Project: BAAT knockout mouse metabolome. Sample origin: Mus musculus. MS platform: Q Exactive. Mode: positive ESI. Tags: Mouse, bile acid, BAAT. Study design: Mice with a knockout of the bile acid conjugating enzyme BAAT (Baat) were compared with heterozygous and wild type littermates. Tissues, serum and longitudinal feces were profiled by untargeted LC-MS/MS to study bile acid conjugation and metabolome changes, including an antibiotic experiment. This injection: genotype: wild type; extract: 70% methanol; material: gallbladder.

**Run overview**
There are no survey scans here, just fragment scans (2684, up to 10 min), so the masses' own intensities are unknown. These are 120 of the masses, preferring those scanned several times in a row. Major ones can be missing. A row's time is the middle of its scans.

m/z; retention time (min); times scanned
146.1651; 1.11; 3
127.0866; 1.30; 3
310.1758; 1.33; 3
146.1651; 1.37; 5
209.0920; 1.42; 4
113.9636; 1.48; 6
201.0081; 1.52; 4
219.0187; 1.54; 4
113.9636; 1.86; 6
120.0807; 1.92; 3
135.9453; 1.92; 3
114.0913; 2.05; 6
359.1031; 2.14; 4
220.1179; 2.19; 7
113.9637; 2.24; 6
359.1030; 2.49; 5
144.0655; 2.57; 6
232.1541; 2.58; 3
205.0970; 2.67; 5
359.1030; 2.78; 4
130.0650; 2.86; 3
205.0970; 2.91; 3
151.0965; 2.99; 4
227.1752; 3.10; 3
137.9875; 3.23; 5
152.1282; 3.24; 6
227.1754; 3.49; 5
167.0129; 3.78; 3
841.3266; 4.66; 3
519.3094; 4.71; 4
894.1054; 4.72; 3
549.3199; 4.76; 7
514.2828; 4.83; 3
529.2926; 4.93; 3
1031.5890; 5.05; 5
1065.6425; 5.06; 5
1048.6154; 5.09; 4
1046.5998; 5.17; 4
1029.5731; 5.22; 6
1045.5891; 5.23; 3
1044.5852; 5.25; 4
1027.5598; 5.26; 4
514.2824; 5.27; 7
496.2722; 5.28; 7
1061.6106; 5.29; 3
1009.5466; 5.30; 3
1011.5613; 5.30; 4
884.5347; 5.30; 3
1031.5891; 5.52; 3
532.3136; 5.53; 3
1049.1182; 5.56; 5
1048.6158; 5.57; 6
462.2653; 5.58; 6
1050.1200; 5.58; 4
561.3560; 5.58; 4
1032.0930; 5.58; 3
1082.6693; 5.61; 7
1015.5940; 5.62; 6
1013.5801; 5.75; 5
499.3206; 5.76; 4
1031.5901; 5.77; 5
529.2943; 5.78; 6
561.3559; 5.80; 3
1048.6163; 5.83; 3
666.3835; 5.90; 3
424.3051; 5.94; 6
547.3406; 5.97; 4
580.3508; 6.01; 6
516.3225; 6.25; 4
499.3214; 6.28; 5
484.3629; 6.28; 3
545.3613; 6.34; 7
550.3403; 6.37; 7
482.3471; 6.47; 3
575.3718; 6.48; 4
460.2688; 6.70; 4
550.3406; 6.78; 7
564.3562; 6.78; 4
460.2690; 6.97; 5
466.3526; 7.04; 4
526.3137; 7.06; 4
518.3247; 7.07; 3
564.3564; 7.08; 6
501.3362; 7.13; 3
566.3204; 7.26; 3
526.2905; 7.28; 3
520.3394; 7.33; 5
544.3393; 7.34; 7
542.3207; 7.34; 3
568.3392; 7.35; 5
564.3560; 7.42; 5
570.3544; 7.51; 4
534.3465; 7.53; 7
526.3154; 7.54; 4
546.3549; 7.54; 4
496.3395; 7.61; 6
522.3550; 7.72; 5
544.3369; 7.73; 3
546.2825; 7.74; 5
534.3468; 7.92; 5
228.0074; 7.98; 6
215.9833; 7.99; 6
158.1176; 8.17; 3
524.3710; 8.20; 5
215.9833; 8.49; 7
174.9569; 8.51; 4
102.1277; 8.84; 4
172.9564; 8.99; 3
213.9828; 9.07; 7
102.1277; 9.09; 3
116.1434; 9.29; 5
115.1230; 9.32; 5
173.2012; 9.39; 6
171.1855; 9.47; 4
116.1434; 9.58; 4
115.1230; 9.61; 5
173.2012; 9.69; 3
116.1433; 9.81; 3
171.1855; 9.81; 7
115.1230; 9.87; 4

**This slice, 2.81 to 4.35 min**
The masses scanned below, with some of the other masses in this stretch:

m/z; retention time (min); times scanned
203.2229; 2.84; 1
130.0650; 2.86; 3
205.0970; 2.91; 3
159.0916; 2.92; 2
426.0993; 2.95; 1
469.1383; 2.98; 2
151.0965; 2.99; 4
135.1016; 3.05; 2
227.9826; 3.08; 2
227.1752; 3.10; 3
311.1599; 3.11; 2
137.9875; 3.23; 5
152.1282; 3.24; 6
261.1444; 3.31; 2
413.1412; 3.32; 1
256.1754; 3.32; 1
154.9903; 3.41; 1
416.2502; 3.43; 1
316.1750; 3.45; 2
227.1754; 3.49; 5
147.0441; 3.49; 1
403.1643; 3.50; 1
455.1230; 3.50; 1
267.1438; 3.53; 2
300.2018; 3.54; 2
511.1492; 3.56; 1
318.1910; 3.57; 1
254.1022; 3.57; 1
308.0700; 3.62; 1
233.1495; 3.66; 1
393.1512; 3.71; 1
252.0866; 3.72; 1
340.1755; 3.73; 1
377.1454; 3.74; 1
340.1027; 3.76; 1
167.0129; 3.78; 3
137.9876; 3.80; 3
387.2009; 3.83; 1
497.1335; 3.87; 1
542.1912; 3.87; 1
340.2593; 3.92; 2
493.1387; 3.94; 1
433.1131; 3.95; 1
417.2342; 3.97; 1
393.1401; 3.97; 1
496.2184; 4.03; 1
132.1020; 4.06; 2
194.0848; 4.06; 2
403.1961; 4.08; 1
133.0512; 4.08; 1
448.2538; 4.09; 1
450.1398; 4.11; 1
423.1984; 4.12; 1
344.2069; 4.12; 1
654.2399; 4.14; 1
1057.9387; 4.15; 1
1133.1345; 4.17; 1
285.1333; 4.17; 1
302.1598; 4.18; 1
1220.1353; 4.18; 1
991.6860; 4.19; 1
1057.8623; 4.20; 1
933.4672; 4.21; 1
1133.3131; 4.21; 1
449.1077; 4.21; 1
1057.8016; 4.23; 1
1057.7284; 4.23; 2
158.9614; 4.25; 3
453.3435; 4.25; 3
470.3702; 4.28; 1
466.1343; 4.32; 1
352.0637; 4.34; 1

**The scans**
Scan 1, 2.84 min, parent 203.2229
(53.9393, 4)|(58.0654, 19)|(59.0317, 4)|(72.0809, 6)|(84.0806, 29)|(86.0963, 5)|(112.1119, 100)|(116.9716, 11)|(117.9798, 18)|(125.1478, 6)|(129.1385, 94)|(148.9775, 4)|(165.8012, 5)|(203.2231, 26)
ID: The ion is C10H27N4+. Class: Organonitrogen compounds.
Peak formulas, by exact mass: 58.0654 = C3H8N+; 72.0809 = C4H10N+; 84.0806 = C5H10N+; 86.0963 = C5H12N+; 129.1385 = C7H17N2+; 203.2231 = C10H27N4+ precursor

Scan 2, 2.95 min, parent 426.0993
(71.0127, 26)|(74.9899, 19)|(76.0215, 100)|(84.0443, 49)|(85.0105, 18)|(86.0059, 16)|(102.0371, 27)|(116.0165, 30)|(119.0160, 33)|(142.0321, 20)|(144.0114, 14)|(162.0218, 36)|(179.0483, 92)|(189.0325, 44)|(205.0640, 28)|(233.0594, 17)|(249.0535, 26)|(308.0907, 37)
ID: Likely formula C14H23N3O8S2 ([M+H]+, ion C14H24N3O8S2+).
Chance of each structure for C14H23N3O8S2 [M+H]+: CSC(CC(=O)O)SCC(NC(=O)CCC(N)C(=O)O)C(=O)NCC(=O)O (in silico) (0.22); none of these (0.78)
Peak formulas, by exact mass: 71.0127 = C3H3O2+; 74.9899 = C2H3OS+; 76.0215 = C2H6NS+; 84.0443 = C4H6NO+; 85.0105 = C4H5S+; 86.0059 = C3H4NS+; 102.0371 = C4H8NS+; 116.0165 = C4H6NOS+; 119.0160 = C4H7O2S+; 142.0321 = C6H8NOS+; 144.0114 = C5H6NO2S+; 162.0218 = C5H8NO3S+; 205.0640 = C7H13N2O3S+; 233.0594 = C8H13N2O4S+; 249.0535 = C8H13N2O5S+; 308.0907 = C10H18N3O6S+

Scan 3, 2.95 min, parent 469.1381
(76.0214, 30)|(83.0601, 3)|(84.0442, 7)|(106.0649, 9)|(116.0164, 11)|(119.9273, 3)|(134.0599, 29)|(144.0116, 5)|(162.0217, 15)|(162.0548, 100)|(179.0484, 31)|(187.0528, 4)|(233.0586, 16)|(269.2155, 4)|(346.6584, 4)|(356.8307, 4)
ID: By mass alone: 106.0649 C7H8N+, 84.0442 C4H6NO+. Tentative formulas, best first: C19H25N4O8S+, score 0.30. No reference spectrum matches.

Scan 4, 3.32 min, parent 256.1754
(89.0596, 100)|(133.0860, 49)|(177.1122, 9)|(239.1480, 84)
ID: C10H22O6, seen as [M+NH4]+; assigned to pentaethylene glycol, OCCOCCOCCOCCOCCO.
Chance of each structure for C10H22O6 [M+NH4]+: pentaethylene glycol, OCCOCCOCCOCCOCCO (0.91); none of these (0.09)
Peak formulas, by exact mass: 89.0596 = C4H9O2+ from *CCOCCO; 133.0860 = C6H13O3+ from *CCOCCOCCO; 177.1122 = C8H17O4+ from *CCOCCOCCOCCO; 239.1480 = C10H23O6+

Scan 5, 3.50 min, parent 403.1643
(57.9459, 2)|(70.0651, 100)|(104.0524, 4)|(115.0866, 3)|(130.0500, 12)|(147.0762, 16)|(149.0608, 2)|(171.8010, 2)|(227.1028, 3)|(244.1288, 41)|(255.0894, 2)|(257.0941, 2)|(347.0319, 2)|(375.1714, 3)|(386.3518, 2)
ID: By mass alone: 147.0762 C5H11N2O3+, 130.0500 C5H8NO3+, 70.0651 C4H8N+. Commonly read as 70.0651 (proline immonium), though other structures fit. Tentative formulas, best first: C16H27N4O6S+, score 0.35. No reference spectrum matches.

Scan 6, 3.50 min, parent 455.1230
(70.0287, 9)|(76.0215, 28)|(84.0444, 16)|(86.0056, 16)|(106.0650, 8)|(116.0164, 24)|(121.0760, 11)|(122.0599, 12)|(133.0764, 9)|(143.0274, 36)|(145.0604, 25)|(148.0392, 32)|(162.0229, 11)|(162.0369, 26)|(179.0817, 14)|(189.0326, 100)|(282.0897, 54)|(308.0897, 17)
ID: By mass alone: 145.0604 C5H9N2O3+, 133.0764 C8H9N2+, 122.0599 C7H8NO+, 121.0760 C7H9N2+, 106.0650 C7H8N+, 84.0444 C4H6NO+, 70.0287 C3H4NO+. Commonly read as 84.0444 (glutamate or glutamine fragment), though other structures fit. Tentative formulas, best first: C18H23N4O8S+, score 0.38. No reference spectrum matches.

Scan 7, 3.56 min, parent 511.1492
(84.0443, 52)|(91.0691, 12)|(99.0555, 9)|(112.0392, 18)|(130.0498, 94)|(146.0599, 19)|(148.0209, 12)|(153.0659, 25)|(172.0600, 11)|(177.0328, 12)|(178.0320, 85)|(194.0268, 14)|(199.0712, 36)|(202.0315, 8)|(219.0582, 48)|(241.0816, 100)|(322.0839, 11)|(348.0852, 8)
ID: By mass alone: 153.0659 C7H9N2O2+, 130.0498 C5H8NO3+, 112.0392 C5H6NO2+, 99.0555 C4H7N2O+, 84.0443 C4H6NO+. Commonly read as 84.0443 (glutamate or glutamine fragment), though other structures fit. Tentative formulas, best first: C21H27N4O9S+, score 0.10. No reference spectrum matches.

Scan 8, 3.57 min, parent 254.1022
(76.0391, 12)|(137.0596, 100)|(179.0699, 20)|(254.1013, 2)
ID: Likely formula C12H15NO5 ([M+H]+, ion C12H16NO5+). Class: Carboxylic acids and derivatives.
Chance of each structure for C12H15NO5 [M+H]+: 2-[3-(4-hydroxy-3-methoxyphenyl)propanoylamino]acetic acid, COc1cc(CCC(=O)NCC(=O)O)ccc1O (in silico) (0.15); none of these (0.85)
Peak formulas, by exact mass: 76.0391 = C2H6NO2+; 137.0596 = C8H9O2+; 179.0699 = C10H11O3+; 254.1013 = C12H16NO5+ precursor

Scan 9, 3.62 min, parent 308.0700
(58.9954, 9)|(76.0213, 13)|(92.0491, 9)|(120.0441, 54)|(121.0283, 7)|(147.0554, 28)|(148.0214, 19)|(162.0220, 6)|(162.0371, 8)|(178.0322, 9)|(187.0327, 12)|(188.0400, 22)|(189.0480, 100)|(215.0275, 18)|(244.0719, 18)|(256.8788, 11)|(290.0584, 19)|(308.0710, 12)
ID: Level 4: C13H13N3O4S | [M+H]+.
Peak formulas, by exact mass: 58.9954 = C2H3S+; 76.0213 = C2H6NS+; 92.0491 = C6H6N+; 120.0441 = C7H6NO+; 121.0283 = C7H5O2+; 147.0554 = C8H7N2O+; 148.0214 = C8H6NS+; 162.0220 = C5H8NO3S+; 162.0371 = C9H8NS+; 178.0322 = C9H8NOS+; 187.0327 = C10H7N2S+; 188.0400 = C10H8N2S+•; 189.0480 = C10H9N2S+; 215.0275 = C11H7N2OS+; 244.0719 = C12H10N3O3+; 290.0584 = C13H12N3O3S+; 308.0710 = C13H14N3O4S+ precursor

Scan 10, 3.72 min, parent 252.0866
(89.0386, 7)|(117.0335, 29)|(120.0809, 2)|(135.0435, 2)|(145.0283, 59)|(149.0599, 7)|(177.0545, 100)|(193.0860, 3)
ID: The ion is C12H14NO5+.
Peak formulas, by exact mass: 89.0386 = C7H5+; 117.0335 = C8H5O+; 145.0283 = C9H5O2+; 149.0599 = C9H9O2+; 177.0545 = C10H9O3+

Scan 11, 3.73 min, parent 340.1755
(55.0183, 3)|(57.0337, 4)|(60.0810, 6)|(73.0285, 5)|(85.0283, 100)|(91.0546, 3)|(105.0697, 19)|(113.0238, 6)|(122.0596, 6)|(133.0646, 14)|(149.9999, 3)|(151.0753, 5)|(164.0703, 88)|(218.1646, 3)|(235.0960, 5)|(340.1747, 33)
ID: The ion is C17H26NO6+.
Peak formulas, by exact mass: 60.0810 = C3H10N+; 73.0285 = C3H5O2+; 85.0283 = C4H5O2+; 105.0697 = C8H9+; 113.0238 = C5H5O3+; 122.0596 = C7H8NO+; 133.0646 = C9H9O+; 151.0753 = C9H11O2+; 164.0703 = C9H10NO2+; 235.0960 = C13H15O4+; 340.1747 = C17H26NO6+ precursor

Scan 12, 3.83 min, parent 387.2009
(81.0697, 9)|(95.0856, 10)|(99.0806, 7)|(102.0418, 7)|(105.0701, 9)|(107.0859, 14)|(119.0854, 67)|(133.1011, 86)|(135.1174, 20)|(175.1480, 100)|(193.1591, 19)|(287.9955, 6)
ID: Likely formula C19H30O8 ([M+H]+, ion C19H31O8+).
Peak formulas, by exact mass: 81.0697 = C6H9+; 95.0856 = C7H11+; 99.0806 = C6H11O+; 105.0701 = C8H9+; 107.0859 = C8H11+; 119.0854 = C9H11+; 133.1011 = C10H13+; 135.1174 = C10H15+; 175.1480 = C13H19+; 193.1591 = C13H21O+

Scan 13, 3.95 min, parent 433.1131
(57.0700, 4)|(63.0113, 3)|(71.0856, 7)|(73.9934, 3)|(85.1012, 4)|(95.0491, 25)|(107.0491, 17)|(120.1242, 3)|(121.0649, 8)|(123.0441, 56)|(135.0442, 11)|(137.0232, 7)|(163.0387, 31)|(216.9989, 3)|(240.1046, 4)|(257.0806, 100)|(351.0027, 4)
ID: The ion is C21H21O10+. Class: Isoflavonoids.
Peak formulas, by exact mass: 71.0856 = C5H11+; 85.1012 = C6H13+; 95.0491 = C6H7O+; 107.0491 = C7H7O+; 121.0649 = C8H9O+; 123.0441 = C7H7O2+; 135.0442 = C8H7O2+; 137.0232 = C7H5O3+; 163.0387 = C9H7O3+; 257.0806 = C15H13O4+

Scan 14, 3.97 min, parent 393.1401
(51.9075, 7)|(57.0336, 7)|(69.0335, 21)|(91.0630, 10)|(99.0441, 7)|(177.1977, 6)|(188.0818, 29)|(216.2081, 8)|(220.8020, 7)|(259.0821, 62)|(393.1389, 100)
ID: Likely formula C17H20N4O7 ([M+H]+, ion C17H21N4O7+).
Chance of each structure for C17H20N4O7 [M+H]+: Cc1cc2nc3c(=O)[nH]c(=O)nc-3n(CC(O)C(O)C(O)CO)c2cc1CO (0.19); Riboflavol, Cc1cc2nc3c(=O)n(O)c(=O)nc-3n(CC(O)C(O)C(O)CO)c2cc1C (0.16); Cc1cc2c(nc3c(=O)[nH]c(=O)nc-3n2CC(O)C(O)C(O)CO)c(O)c1C (in silico) (0.09); Cc1cc2c(cc1C)[n+]([O-])c1c(=O)[nH]c(=O)nc-1n2CC(O)C(O)C(O)CO (0.05); Cc1cc2nc3c(=O)[nH]c(=O)nc-3n(CC(O)C(O)C(O)CO)c2c(O)c1C (in silico) (0.04); none of these (0.47)
Peak formulas, by exact mass: 57.0336 = C3H5O+; 69.0335 = C4H5O+; 99.0441 = C5H7O2+; 188.0818 = C10H10N3O+; 393.1389 = C17H21N4O7+ precursor

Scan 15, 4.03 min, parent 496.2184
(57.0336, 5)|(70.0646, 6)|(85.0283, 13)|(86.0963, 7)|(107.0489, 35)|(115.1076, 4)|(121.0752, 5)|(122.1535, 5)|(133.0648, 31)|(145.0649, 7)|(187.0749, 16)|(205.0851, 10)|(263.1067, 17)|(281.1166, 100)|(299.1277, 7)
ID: By mass alone: 107.0489 C7H7O+, 86.0963 C5H12N+, 85.0283 C4H5O2+, 70.0646 C4H8N+. No confident formula. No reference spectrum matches.

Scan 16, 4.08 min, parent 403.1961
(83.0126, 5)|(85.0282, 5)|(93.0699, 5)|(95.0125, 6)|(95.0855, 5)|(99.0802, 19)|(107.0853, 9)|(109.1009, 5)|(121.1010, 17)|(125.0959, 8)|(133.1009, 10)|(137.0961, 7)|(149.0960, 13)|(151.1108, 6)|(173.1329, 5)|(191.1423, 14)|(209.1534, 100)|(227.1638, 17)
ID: Likely formula C19H30O9 ([M+H]+, ion C19H31O9+).
Peak formulas, by exact mass: 83.0126 = C4H3O2+; 85.0282 = C4H5O2+; 93.0699 = C7H9+; 95.0125 = C5H3O2+; 95.0855 = C7H11+; 99.0802 = C6H11O+; 107.0853 = C8H11+; 109.1009 = C8H13+; 121.1010 = C9H13+; 125.0959 = C8H13O+; 133.1009 = C10H13+; 137.0961 = C9H13O+; 149.0960 = C10H13O+; 151.1108 = C10H15O+; 173.1329 = C13H17+; 191.1423 = C13H19O+; 209.1534 = C13H21O2+; 227.1638 = C13H23O3+

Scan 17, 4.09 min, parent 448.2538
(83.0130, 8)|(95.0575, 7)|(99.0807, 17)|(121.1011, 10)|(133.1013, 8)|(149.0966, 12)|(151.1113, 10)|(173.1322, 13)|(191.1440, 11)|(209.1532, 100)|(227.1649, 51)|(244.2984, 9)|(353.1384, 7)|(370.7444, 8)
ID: Likely formula C21H34O9 ([M+NH4]+, ion C21H38NO9+).
Peak formulas, by exact mass: 83.0130 = C4H3O2+; 99.0807 = C6H11O+; 121.1011 = C9H13+; 133.1013 = C10H13+; 149.0966 = C10H13O+; 151.1113 = C10H15O+; 173.1322 = C13H17+; 209.1532 = C13H21O2+; 227.1649 = C13H23O3+

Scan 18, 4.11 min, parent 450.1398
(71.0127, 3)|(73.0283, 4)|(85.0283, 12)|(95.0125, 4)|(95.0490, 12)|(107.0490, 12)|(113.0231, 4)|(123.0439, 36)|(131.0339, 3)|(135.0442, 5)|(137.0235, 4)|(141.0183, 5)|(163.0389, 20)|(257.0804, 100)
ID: Likely formula C21H20O10 ([M+NH4]+, ion C21H24NO10+).
Chance of each structure for C21H20O10 [M+NH4]+: O=C1c2ccc(O)cc2OCC1c1ccc(OC2OC(C(=O)O)C(O)C(O)C2O)cc1 (in silico) (0.18); Dihydrodaidzein 7-O-glucuronide, O=C1c2ccc(OC3OC(C(=O)O)C(O)C(O)C3O)cc2OCC1c1ccc(O)cc1 (0.11); none of these (0.71)
Peak formulas, by exact mass: 73.0283 = C3H5O2+; 85.0283 = C4H5O2+; 95.0125 = C5H3O2+; 95.0490 = C6H7O+; 107.0490 = C7H7O+; 113.0231 = C5H5O3+; 123.0439 = C7H7O2+; 135.0442 = C8H7O2+; 141.0183 = C6H5O4+; 163.0389 = C9H7O3+; 257.0804 = C15H13O4+

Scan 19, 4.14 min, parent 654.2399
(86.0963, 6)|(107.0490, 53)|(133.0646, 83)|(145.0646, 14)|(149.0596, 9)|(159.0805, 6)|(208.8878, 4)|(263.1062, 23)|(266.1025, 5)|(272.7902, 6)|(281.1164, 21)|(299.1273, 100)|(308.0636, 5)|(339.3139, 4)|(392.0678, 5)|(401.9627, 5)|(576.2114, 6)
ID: Likely formula C30H36O15 ([M+NH4]+, ion C30H40NO15+).
Peak formulas, by exact mass: 107.0490 = C7H7O+; 133.0646 = C9H9O+; 145.0646 = C10H9O+; 149.0596 = C9H9O2+; 159.0805 = C11H11O+; 263.1062 = C18H15O2+; 266.1025 = C13H16NO5+; 281.1164 = C18H17O3+; 299.1273 = C18H19O4+; 392.0678 = C10H18NO15+

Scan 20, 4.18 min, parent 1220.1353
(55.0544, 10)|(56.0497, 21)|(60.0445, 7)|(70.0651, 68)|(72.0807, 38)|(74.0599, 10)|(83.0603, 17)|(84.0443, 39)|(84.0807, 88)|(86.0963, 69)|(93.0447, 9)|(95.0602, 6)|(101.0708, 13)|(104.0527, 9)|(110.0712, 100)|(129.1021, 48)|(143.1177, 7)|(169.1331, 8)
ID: By mass alone: 143.1177 C7H15N2O+, 129.1021 C6H13N2O+, 110.0712 C5H8N3+, 101.0708 C4H9N2O+, 95.0602 C5H7N2+, 93.0447 C5H5N2+, 86.0963 C5H12N+, 84.0807 C5H10N+, 84.0443 C4H6NO+, 83.0603 C4H7N2+, 74.0599 C3H8NO+, 72.0807 C4H10N+, 70.0651 C4H8N+, 60.0445 C2H6NO+, 56.0497 C3H6N+, 55.0544 C4H7+. Commonly read as 110.0712 (histidine immonium), 86.0963 (leucine or isoleucine immonium), 84.0807 (lysine or pipecolate immonium), though other structures fit. No confident formula. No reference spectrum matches.

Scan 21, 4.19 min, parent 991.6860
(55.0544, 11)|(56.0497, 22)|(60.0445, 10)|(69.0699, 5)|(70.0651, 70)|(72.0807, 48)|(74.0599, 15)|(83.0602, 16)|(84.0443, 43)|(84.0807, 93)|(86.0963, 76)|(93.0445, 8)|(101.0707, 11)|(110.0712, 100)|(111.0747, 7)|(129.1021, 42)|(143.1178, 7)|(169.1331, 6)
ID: By mass alone: 143.1178 C7H15N2O+, 129.1021 C6H13N2O+, 110.0712 C5H8N3+, 101.0707 C4H9N2O+, 93.0445 C5H5N2+, 86.0963 C5H12N+, 84.0807 C5H10N+, 84.0443 C4H6NO+, 83.0602 C4H7N2+, 74.0599 C3H8NO+, 72.0807 C4H10N+, 70.0651 C4H8N+, 69.0699 C5H9+, 60.0445 C2H6NO+, 56.0497 C3H6N+, 55.0544 C4H7+. Commonly read as 110.0712 (histidine immonium), 86.0963 (leucine or isoleucine immonium), 84.0807 (lysine or pipecolate immonium), though other structures fit. No confident formula. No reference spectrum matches.

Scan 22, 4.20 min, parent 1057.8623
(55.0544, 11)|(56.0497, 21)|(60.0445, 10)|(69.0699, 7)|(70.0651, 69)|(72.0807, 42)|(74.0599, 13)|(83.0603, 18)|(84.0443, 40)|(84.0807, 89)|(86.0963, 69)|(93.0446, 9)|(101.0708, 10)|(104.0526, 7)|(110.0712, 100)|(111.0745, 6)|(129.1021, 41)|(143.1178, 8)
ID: By mass alone: 143.1178 C7H15N2O+, 129.1021 C6H13N2O+, 110.0712 C5H8N3+, 101.0708 C4H9N2O+, 93.0446 C5H5N2+, 86.0963 C5H12N+, 84.0807 C5H10N+, 84.0443 C4H6NO+, 83.0603 C4H7N2+, 74.0599 C3H8NO+, 72.0807 C4H10N+, 70.0651 C4H8N+, 69.0699 C5H9+, 60.0445 C2H6NO+, 56.0497 C3H6N+, 55.0544 C4H7+. Commonly read as 110.0712 (histidine immonium), 86.0963 (leucine or isoleucine immonium), 84.0807 (lysine or pipecolate immonium), though other structures fit. No confident formula. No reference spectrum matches.

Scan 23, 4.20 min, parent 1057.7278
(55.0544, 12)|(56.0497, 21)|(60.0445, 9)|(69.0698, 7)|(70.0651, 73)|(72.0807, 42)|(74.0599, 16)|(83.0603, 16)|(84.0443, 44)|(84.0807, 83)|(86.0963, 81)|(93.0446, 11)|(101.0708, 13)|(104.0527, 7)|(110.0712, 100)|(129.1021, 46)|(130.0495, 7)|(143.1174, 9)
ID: By mass alone: 130.0495 C5H8NO3+, 129.1021 C6H13N2O+, 110.0712 C5H8N3+, 101.0708 C4H9N2O+, 93.0446 C5H5N2+, 86.0963 C5H12N+, 84.0807 C5H10N+, 84.0443 C4H6NO+, 83.0603 C4H7N2+, 74.0599 C3H8NO+, 72.0807 C4H10N+, 70.0651 C4H8N+, 69.0698 C5H9+, 60.0445 C2H6NO+, 56.0497 C3H6N+, 55.0544 C4H7+. Commonly read as 110.0712 (histidine immonium), 86.0963 (leucine or isoleucine immonium), 84.0807 (lysine or pipecolate immonium), though other structures fit. No confident formula. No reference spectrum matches.

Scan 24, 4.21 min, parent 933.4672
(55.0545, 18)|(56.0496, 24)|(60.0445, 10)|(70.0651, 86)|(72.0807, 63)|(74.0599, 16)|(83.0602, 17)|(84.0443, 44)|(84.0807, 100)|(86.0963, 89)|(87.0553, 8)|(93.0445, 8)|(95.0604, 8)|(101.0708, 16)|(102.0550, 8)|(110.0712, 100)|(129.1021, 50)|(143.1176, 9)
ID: By mass alone: 143.1176 C7H15N2O+, 129.1021 C6H13N2O+, 110.0712 C5H8N3+, 102.0550 C4H8NO2+, 101.0708 C4H9N2O+, 95.0604 C5H7N2+, 93.0445 C5H5N2+, 87.0553 C3H7N2O+, 86.0963 C5H12N+, 84.0807 C5H10N+, 84.0443 C4H6NO+, 83.0602 C4H7N2+, 74.0599 C3H8NO+, 72.0807 C4H10N+, 70.0651 C4H8N+, 60.0445 C2H6NO+, 56.0496 C3H6N+, 55.0545 C4H7+. Commonly read as 110.0712 (histidine immonium), 86.0963 (leucine or isoleucine immonium), 84.0807 (lysine or pipecolate immonium), though other structures fit. No confident formula. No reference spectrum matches.

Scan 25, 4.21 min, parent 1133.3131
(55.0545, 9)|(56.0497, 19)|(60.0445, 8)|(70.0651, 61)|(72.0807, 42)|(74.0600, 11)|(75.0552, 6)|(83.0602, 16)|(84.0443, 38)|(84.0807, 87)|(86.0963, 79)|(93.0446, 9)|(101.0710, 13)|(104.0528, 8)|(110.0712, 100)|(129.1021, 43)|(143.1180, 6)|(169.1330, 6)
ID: By mass alone: 143.1180 C7H15N2O+, 129.1021 C6H13N2O+, 110.0712 C5H8N3+, 101.0710 C4H9N2O+, 93.0446 C5H5N2+, 86.0963 C5H12N+, 84.0807 C5H10N+, 84.0443 C4H6NO+, 83.0602 C4H7N2+, 75.0552 C2H7N2O+, 74.0600 C3H8NO+, 72.0807 C4H10N+, 70.0651 C4H8N+, 60.0445 C2H6NO+, 56.0497 C3H6N+, 55.0545 C4H7+. Commonly read as 110.0712 (histidine immonium), 86.0963 (leucine or isoleucine immonium), 84.0807 (lysine or pipecolate immonium), though other structures fit. No confident formula. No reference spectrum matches.

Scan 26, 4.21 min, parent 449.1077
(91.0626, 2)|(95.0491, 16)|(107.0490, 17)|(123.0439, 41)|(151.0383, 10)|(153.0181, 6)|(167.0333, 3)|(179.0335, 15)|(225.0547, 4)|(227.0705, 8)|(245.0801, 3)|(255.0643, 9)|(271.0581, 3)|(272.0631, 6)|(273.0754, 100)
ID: The ion is C21H21O11+.
Peak formulas, by exact mass: 95.0491 = C6H7O+; 107.0490 = C7H7O+; 123.0439 = C7H7O2+; 151.0383 = C8H7O3+; 153.0181 = C7H5O4+; 179.0335 = C9H7O4+; 225.0547 = C14H9O3+; 227.0705 = C14H11O3+; 255.0643 = C15H11O4+; 273.0754 = C15H13O5+

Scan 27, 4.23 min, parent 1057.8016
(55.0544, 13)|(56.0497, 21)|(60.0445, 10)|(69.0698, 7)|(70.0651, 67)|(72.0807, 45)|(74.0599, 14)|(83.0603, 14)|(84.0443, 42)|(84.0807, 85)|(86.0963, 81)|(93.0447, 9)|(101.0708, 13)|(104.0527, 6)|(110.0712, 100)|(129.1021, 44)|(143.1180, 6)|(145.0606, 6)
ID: By mass alone: 145.0606 C5H9N2O3+, 143.1180 C7H15N2O+, 129.1021 C6H13N2O+, 110.0712 C5H8N3+, 101.0708 C4H9N2O+, 93.0447 C5H5N2+, 86.0963 C5H12N+, 84.0807 C5H10N+, 84.0443 C4H6NO+, 83.0603 C4H7N2+, 74.0599 C3H8NO+, 72.0807 C4H10N+, 70.0651 C4H8N+, 69.0698 C5H9+, 60.0445 C2H6NO+, 56.0497 C3H6N+, 55.0544 C4H7+. Commonly read as 110.0712 (histidine immonium), 86.0963 (leucine or isoleucine immonium), 84.0807 (lysine or pipecolate immonium), though other structures fit. No confident formula. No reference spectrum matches.

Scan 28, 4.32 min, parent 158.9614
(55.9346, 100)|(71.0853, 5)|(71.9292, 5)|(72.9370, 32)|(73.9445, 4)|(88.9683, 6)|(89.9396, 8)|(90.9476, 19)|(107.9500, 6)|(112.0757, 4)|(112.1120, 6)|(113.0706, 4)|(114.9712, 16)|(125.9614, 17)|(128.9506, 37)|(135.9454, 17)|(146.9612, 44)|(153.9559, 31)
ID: Reads as salt cluster ion.

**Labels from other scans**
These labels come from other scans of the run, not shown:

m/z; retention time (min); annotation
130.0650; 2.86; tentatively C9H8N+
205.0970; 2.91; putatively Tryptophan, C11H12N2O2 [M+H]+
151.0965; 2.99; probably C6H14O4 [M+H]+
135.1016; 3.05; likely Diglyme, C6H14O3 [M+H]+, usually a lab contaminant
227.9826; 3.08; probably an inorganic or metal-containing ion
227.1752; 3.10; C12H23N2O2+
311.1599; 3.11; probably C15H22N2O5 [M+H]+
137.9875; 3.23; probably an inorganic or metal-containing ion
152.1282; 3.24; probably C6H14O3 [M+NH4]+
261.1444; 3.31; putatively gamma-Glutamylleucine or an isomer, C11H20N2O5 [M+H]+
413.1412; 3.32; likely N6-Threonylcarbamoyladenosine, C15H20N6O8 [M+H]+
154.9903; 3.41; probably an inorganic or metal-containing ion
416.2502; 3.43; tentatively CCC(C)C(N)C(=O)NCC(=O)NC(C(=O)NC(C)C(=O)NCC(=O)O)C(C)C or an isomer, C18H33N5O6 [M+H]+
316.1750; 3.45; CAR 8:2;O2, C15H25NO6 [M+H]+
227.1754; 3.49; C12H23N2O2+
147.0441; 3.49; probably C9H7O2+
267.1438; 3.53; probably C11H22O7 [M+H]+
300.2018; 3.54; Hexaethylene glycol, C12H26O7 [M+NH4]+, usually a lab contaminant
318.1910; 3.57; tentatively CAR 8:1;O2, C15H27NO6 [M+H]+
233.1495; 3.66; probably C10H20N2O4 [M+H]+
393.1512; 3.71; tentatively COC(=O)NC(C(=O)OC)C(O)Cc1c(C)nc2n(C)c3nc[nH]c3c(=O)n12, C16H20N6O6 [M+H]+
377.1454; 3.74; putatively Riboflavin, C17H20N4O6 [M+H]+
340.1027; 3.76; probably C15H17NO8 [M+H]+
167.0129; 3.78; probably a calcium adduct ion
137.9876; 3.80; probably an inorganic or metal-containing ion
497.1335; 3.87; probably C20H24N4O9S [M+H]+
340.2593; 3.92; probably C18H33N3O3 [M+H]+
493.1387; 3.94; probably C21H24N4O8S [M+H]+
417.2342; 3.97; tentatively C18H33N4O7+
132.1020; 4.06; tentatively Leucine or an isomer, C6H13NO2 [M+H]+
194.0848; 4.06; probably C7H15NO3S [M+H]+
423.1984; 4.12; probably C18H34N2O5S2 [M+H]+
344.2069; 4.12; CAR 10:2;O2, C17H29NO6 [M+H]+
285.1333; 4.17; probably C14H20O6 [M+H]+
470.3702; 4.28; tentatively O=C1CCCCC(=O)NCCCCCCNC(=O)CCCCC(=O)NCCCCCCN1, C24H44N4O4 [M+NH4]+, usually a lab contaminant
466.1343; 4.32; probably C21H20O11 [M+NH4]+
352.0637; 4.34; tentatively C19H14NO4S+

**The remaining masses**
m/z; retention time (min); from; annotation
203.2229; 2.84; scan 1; C10H27N4+
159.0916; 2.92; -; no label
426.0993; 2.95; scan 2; probably C14H23N3O8S2 [M+H]+
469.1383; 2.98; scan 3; no label
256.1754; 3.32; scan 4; pentaethylene glycol, C10H22O6 [M+NH4]+, usually a lab contaminant
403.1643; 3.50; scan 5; no label
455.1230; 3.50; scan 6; no label
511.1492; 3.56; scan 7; no label
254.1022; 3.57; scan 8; probably C12H15NO5 [M+H]+
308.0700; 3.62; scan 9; probably C13H13N3O4S [M+H]+
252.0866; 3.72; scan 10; C12H14NO5+
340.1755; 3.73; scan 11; C17H26NO6+
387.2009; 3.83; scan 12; probably C19H30O8 [M+H]+
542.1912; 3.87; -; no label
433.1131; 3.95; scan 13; C21H21O10+
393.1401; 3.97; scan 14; probably C17H20N4O7 [M+H]+
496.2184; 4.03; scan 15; no label
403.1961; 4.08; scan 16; probably C19H30O9 [M+H]+
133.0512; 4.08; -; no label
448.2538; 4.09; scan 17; probably C21H34O9 [M+NH4]+
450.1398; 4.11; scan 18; probably C21H20O10 [M+NH4]+
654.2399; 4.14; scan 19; probably C30H36O15 [M+NH4]+
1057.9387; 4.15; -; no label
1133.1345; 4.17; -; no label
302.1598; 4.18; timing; probably [M+NH4]+ of the molecule that gives 285.1333 (C14H20O6)
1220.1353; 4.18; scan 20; no label
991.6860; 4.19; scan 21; no label
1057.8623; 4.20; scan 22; no label
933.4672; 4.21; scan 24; no label
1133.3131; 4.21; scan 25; no label
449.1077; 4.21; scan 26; C21H21O11+
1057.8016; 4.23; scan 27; no label
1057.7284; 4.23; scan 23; no label
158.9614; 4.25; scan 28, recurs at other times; probably a salt cluster ion (perhaps background, or a peak's tail)
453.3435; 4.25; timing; probably [M+H]+ of the molecule that gives 470.3702 (tentatively O=C1CCCCC(=O)NCCCCCCNC(=O)CCCCC(=O)NCCCCCCN1), usually a lab contaminant

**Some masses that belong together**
- At 4.17 min, 2 masses probably come from one molecule, C14H20O6: 285.1333 [M+H]+ and 302.1598 [M+NH4]+.
- At 4.28 min, 2 masses probably come from one molecule, tentatively O=C1CCCCC(=O)NCCCCCCNC(=O)CCCCC(=O)NCCCCCCN1 (C24H44N4O4), usually a lab contaminant: 470.3702 [M+NH4]+ and 453.3435 [M+H]+.